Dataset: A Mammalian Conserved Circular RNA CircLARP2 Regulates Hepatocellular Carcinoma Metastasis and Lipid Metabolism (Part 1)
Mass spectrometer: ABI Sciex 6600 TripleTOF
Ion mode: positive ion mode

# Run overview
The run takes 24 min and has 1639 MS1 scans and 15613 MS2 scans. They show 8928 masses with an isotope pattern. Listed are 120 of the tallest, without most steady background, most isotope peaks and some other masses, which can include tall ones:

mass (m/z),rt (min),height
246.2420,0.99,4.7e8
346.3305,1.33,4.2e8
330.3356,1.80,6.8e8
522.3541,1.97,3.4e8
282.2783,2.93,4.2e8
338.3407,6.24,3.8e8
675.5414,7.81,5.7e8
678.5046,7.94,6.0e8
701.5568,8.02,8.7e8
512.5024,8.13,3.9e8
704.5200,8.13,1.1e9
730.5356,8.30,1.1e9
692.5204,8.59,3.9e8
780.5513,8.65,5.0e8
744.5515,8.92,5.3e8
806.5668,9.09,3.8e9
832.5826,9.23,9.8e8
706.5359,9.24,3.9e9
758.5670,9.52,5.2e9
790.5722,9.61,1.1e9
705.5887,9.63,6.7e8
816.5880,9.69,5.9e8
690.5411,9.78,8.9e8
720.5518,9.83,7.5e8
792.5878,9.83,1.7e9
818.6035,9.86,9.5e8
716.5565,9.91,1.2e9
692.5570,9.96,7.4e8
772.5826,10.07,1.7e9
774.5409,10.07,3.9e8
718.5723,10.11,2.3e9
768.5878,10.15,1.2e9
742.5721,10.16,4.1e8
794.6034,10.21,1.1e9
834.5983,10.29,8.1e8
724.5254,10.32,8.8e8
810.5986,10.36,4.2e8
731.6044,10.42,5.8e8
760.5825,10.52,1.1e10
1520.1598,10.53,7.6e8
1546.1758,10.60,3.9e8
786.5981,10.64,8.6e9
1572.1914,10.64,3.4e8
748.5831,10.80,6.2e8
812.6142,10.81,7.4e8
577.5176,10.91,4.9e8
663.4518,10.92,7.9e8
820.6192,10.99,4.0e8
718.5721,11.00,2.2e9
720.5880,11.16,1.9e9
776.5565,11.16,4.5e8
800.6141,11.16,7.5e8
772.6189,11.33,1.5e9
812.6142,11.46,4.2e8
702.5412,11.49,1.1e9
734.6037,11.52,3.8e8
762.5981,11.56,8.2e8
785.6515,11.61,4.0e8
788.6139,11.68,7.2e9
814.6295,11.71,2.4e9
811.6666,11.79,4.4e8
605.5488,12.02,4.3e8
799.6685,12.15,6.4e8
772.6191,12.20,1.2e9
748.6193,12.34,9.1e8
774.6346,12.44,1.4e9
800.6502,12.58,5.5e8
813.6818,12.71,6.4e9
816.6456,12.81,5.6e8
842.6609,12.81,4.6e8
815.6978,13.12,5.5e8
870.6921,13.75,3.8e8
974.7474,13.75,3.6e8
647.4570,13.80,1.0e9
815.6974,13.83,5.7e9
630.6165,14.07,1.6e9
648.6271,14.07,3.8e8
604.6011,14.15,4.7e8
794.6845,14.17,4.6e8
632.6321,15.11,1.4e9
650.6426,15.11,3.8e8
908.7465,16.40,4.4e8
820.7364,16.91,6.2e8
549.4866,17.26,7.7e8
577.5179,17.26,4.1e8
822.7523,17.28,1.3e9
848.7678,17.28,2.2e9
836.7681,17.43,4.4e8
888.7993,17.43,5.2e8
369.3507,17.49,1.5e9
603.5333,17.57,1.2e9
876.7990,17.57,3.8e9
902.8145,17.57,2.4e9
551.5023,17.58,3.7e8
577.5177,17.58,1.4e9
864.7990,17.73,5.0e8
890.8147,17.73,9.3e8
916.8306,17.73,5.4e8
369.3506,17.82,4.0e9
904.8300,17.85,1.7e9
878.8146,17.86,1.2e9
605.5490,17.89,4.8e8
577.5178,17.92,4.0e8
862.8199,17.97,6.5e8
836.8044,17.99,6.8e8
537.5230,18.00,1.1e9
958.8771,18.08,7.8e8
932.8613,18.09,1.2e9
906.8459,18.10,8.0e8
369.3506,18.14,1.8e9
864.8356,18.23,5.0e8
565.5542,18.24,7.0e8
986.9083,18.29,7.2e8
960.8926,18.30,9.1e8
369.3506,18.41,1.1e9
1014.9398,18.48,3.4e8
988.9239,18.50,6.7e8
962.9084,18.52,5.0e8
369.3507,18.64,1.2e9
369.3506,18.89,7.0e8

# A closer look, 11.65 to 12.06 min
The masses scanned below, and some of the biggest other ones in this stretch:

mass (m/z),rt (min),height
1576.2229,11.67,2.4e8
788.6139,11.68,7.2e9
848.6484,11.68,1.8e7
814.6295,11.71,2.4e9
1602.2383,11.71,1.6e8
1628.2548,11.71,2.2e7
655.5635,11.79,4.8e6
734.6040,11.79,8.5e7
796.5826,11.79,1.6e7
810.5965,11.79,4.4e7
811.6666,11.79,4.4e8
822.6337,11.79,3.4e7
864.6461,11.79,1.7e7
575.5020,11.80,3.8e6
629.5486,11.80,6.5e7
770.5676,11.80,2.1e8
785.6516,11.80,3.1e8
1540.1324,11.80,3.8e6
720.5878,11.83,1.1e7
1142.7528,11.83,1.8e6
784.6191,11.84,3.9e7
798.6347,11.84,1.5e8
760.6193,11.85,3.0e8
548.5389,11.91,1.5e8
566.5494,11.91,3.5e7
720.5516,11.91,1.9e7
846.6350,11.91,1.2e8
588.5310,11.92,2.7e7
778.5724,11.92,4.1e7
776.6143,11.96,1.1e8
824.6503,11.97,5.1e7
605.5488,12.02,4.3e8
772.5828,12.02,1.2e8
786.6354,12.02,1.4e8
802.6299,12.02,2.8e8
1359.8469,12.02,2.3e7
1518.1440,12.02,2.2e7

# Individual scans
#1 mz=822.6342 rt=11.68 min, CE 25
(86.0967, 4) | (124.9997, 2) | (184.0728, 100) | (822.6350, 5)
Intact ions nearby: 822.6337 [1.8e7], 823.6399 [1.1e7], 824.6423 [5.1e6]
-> Likely formula C48H88NO7P ([M+H]+, ion C48H89NO7P+). Confidence 1.00. Class: Glycerophospholipids.
Peak formulas, by exact mass:
  m/z 822.6350 C48H89NO7P+ precursor
  m/z 184.0728 C5H15NO4P+

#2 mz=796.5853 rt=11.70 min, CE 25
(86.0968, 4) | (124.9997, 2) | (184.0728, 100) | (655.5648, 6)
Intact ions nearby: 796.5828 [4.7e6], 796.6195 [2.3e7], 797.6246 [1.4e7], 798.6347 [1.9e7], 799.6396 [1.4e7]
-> Composition C45H83NO8P+; not identified further. Confidence 1.00. Class: Glycerophospholipids.
Peak formulas, by exact mass:
  m/z 655.5648 C43H75O4+
  m/z 184.0728 C5H15NO4P+

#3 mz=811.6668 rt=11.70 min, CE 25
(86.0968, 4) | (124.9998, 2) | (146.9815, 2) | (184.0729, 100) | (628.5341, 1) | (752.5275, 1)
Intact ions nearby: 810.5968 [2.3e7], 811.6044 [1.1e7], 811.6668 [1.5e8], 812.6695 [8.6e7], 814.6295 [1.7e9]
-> Lipid SM 42:3;O2 (C47H91N2O6P, [M+H]+); chains and positions are not fixed. Confidence 0.99.
Peak formulas, by exact mass:
  m/z 184.0729 C5H15NO4P+
  m/z 86.0968 C5H12N+

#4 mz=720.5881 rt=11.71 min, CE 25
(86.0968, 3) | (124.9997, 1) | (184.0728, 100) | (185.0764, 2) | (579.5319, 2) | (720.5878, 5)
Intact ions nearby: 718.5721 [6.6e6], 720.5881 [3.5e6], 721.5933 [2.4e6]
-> Level 3: PC O-32:0 | C40H82NO7P | [M+H]+. Sum composition; the individual chains are not resolved.
Peak formulas, by exact mass:
  m/z 720.5878 C40H83NO7P+ precursor
  m/z 184.0728 C5H15NO4P+

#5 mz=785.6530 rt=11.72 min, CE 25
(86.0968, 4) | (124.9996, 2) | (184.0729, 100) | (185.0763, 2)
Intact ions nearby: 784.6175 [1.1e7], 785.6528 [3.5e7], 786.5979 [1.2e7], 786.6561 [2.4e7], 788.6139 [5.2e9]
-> Lipid SM 40:2;O2 (C45H89N2O6P, [M+H]+); chains and positions are not fixed. Confidence 0.92.
Peak formulas, by exact mass:
  m/z 184.0729 C5H15NO4P+

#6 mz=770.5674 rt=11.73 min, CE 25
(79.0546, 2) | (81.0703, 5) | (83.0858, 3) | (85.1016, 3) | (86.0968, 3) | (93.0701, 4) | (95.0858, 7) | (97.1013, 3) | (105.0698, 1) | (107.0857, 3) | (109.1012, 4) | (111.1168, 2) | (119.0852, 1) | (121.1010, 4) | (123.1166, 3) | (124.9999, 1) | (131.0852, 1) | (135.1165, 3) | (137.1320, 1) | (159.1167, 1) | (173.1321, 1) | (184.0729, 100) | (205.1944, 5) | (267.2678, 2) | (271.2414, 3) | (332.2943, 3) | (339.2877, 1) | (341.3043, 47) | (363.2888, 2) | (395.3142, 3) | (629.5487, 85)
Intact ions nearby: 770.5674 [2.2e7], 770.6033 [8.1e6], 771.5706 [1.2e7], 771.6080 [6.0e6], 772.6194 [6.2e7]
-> Composition C43H81NO8P+; not identified further. Confidence 1.00. Class: Glycerophospholipids.
Peak formulas, by exact mass:
  m/z 629.5487 C41H73O4+
  m/z 341.3043 C21H41O3+
  m/z 205.1944 C15H25+
  m/z 184.0729 C5H15NO4P+
  m/z 109.1012 C8H13+
  m/z 95.0858 C7H11+
  m/z 93.0701 C7H9+
  m/z 81.0703 C6H9+

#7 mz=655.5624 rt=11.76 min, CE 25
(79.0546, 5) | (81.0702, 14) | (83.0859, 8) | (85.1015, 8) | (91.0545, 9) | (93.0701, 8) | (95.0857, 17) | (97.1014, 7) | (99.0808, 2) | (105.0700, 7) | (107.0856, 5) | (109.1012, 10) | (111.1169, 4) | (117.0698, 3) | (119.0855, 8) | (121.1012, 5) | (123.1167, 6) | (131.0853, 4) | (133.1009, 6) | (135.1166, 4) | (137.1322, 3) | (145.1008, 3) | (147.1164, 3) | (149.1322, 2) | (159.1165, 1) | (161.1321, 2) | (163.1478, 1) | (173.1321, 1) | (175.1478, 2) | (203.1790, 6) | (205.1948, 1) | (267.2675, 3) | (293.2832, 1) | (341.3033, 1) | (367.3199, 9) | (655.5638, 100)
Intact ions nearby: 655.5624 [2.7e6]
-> Likely formula C43H76O5 ([M+H-H2O]+, ion C43H75O4+). Confidence 0.87. Class: Glycerolipids.
Peak formulas, by exact mass:
  m/z 655.5638 C43H75O4+ precursor
  m/z 367.3199 C23H43O3+
  m/z 293.2832 C20H37O+
  m/z 267.2675 C18H35O+
  m/z 205.1948 C15H25+
  m/z 203.1790 C15H23+
  m/z 175.1478 C13H19+
  m/z 173.1321 C13H17+
  m/z 163.1478 C12H19+
  m/z 161.1321 C12H17+
  m/z 159.1165 C12H15+
  m/z 149.1322 C11H17+
  m/z 147.1164 C11H15+
  m/z 145.1008 C11H13+
  m/z 137.1322 C10H17+
  m/z 135.1166 C10H15+
  m/z 133.1009 C10H13+
  m/z 131.0853 C10H11+
  m/z 123.1167 C9H15+
  m/z 121.1012 C9H13+
  m/z 119.0855 C9H11+
  m/z 117.0698 C9H9+
  m/z 111.1169 C8H15+
  m/z 109.1012 C8H13+
  m/z 107.0856 C8H11+
  m/z 105.0700 C8H9+
  m/z 99.0808 C6H11O+
  m/z 97.1014 C7H13+
  m/z 95.0857 C7H11+
  m/z 93.0701 C7H9+
  m/z 91.0545 C7H7+
  m/z 85.1015 C6H13+
  m/z 83.0859 C6H11+
  m/z 81.0702 C6H9+
  m/z 79.0546 C6H7+

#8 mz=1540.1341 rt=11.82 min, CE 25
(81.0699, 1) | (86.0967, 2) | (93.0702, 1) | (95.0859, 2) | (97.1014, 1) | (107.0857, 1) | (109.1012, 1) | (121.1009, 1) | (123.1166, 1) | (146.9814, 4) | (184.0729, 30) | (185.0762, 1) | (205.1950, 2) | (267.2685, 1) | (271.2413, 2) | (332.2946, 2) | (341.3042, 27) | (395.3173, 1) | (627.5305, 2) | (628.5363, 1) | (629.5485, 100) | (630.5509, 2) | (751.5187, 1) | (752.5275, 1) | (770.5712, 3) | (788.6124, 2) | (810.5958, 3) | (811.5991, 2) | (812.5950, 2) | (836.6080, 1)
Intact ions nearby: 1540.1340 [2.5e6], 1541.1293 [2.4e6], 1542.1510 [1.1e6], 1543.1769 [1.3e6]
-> Best ion formula, uncertain: C86H161N2O16P2+. This ion alone may not settle the call. Some main peaks are unassigned, so the spectrum may be mixed.

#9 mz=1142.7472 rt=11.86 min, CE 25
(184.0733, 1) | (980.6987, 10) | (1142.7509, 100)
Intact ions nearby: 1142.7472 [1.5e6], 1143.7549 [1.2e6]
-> Tentatively CCCCCCCCCCCCCCCCCCC=CCCC=CC(O)C(COC1OC(CO)C(OC2OC(CO)C(OC3OC(CO)C(O)C(O)C3O)C(O)C2O)C(O)C1O)NC(=O)CCCCCCCCCCCCC or a related isomer (C59H109NO18, [M+Na]+). This ion alone may not settle the call. Confidence 0.51.

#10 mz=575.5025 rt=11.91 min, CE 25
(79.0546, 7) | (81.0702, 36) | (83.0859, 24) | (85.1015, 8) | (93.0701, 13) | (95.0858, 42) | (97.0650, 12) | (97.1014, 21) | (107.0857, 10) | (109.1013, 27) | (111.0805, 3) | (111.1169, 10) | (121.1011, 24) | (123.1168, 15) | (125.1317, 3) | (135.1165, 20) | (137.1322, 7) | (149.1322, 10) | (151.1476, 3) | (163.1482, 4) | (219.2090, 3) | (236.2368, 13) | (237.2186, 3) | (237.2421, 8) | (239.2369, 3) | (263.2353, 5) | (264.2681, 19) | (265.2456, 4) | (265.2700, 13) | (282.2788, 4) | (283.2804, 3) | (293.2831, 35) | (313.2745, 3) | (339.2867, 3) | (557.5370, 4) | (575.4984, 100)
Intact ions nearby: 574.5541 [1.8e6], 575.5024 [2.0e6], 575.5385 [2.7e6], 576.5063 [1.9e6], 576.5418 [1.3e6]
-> Low-mass fragments fit 163.1482 C12H19+, 149.1322 C11H17+, 137.1322 C10H17+, 135.1165 C10H15+, 123.1168 C9H15+, 121.1011 C9H13+, 111.1169 C8H15+, 111.0805 C7H11O+, 109.1013 C8H13+, 107.0857 C8H11+, 97.1014 C7H13+, 97.0650 C6H9O+, 95.0858 C7H11+, 93.0701 C7H9+, 85.1015 C6H13+, 83.0859 C6H11+, 81.0702 C6H9+, 79.0546 C6H7+. No formula scored well. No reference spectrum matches. The spectrum may be mixed.

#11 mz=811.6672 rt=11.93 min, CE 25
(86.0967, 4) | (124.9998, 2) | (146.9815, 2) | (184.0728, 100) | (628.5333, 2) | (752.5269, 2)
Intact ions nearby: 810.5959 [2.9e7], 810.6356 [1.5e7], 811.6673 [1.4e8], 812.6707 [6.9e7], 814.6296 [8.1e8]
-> Lipid SM 42:3;O2 (C47H91N2O6P, [M+H]+); chains and positions are not fixed. Confidence 0.99.
Peak formulas, by exact mass:
  m/z 184.0728 C5H15NO4P+
  m/z 86.0967 C5H12N+

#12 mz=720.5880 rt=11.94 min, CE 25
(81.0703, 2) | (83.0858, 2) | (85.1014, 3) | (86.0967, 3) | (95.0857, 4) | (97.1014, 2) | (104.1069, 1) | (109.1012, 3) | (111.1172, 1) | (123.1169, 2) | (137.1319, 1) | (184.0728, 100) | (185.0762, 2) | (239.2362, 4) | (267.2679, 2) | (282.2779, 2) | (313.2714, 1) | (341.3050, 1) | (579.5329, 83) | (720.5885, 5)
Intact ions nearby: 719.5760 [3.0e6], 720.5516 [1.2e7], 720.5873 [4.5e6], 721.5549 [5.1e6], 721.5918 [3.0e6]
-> Likely formula C40H82NO7P ([M+H]+, ion C40H83NO7P+). Confidence 0.82. Class: Glycerophospholipids. The spectrum may be mixed.
Peak formulas, by exact mass:
  m/z 720.5885 C40H83NO7P+ precursor
  m/z 184.0728 C5H15NO4P+
  m/z 95.0857 C7H11+

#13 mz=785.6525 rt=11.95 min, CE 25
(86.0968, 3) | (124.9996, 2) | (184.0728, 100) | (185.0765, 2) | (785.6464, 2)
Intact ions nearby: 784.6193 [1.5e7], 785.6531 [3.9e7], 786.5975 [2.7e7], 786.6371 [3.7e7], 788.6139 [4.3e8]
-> Lipid SM 40:2;O2 (C45H89N2O6P, [M+H]+); chains and positions are not fixed. Confidence 0.96.
Peak formulas, by exact mass:
  m/z 785.6464 C45H90N2O6P+ precursor
  m/z 184.0728 C5H15NO4P+

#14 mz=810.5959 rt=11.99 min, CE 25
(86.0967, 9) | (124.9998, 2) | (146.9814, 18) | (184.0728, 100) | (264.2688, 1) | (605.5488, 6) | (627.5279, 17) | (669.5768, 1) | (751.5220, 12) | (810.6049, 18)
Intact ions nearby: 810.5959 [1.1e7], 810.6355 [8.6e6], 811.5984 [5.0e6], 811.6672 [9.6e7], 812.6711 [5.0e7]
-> Composition C44H86NNaO8P+; not identified further. Confidence 0.95. Class: Glycerophospholipids.
Peak formulas, by exact mass:
  m/z 810.6049 C44H86NNaO8P+ precursor
  m/z 146.9814 C2H5NaO4P+
  m/z 86.0967 C5H12N+

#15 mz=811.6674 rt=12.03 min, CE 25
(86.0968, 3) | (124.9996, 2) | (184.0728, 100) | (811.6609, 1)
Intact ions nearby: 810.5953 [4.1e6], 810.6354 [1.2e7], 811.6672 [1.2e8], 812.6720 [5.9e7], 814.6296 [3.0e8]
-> Lipid SM 42:3;O2 (C47H91N2O6P, [M+H]+); chains and positions are not fixed. Confidence 1.00.
Peak formulas, by exact mass:
  m/z 811.6609 C47H92N2O6P+ precursor
  m/z 184.0728 C5H15NO4P+

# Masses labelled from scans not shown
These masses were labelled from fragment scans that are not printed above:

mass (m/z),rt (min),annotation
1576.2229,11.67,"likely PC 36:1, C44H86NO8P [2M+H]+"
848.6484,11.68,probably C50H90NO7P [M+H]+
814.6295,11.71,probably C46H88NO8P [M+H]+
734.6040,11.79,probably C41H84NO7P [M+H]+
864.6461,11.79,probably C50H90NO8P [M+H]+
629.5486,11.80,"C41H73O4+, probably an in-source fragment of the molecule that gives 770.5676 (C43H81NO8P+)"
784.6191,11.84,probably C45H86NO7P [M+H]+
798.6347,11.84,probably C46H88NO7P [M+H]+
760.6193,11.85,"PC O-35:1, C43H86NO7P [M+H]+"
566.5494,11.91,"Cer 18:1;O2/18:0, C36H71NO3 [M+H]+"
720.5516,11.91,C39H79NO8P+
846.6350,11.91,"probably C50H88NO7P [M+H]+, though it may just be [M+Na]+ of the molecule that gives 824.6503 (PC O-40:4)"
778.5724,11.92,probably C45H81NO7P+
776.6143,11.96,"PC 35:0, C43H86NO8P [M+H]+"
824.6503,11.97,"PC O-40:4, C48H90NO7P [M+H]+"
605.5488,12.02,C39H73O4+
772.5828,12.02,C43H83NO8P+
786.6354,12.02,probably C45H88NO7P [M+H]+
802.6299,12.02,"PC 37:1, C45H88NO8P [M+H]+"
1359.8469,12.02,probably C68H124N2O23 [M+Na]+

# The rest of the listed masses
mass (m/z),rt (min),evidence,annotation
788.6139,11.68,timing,probably [M+H]+ of the molecule that gives 1576.2229 (likely PC 36:1)
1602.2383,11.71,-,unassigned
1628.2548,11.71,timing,probably [2M+H]+ of the molecule that gives 814.6295 (C46H88NO8P)
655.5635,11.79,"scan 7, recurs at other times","probably C43H76O5 [M+H-H2O]+ (perhaps background, or a peak's tail)"
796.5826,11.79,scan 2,C45H83NO8P+
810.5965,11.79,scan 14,C44H86NNaO8P+
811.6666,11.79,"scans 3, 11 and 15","SM 42:3;O2, C47H91N2O6P [M+H]+"
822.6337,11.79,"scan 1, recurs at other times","probably C48H88NO7P [M+H]+ (perhaps background, or a peak's tail)"
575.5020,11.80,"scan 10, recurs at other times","unassigned (perhaps background, or a peak's tail)"
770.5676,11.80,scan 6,C43H81NO8P+
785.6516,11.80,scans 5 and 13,"SM 40:2;O2, C45H89N2O6P [M+H]+"
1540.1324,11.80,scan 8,tentatively C86H161N2O16P2+ (the spectrum may be mixed)
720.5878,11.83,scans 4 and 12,"PC O-32:0, C40H82NO7P [M+H]+"
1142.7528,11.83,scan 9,"tentatively CCCCCCCCCCCCCCCCCCC=CCCC=CC(O)C(COC1OC(CO)C(OC2OC(CO)C(OC3OC(CO)C(O)C(O)C3O)C(O)C2O)C(O)C1O)NC(=O)CCCCCCCCCCCCC or an isomer, C59H109NO18 [M+Na]+"
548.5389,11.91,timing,probably [M+H-H2O]+ of the molecule that gives 566.5494 (Cer 18:1;O2/18:0)
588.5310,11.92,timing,probably [M+Na]+ of the molecule that gives 566.5494 (Cer 18:1;O2/18:0)
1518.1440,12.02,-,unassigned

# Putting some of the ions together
- At 11.67 min, 2 masses probably come from one molecule, likely PC 36:1 (C44H86NO8P): 1576.2229 [2M+H]+ and 788.6139 [M+H]+.
- At 11.71 min, 2 masses probably come from one molecule, C46H88NO8P: 814.6295 [M+H]+ and 1628.2548 [2M+H]+.
- At 11.91 min, 3 masses probably come from one molecule, Cer 18:1;O2/18:0 (C36H71NO3): 566.5494 [M+H]+, 588.5310 [M+Na]+ and 548.5389 [M+H-H2O]+.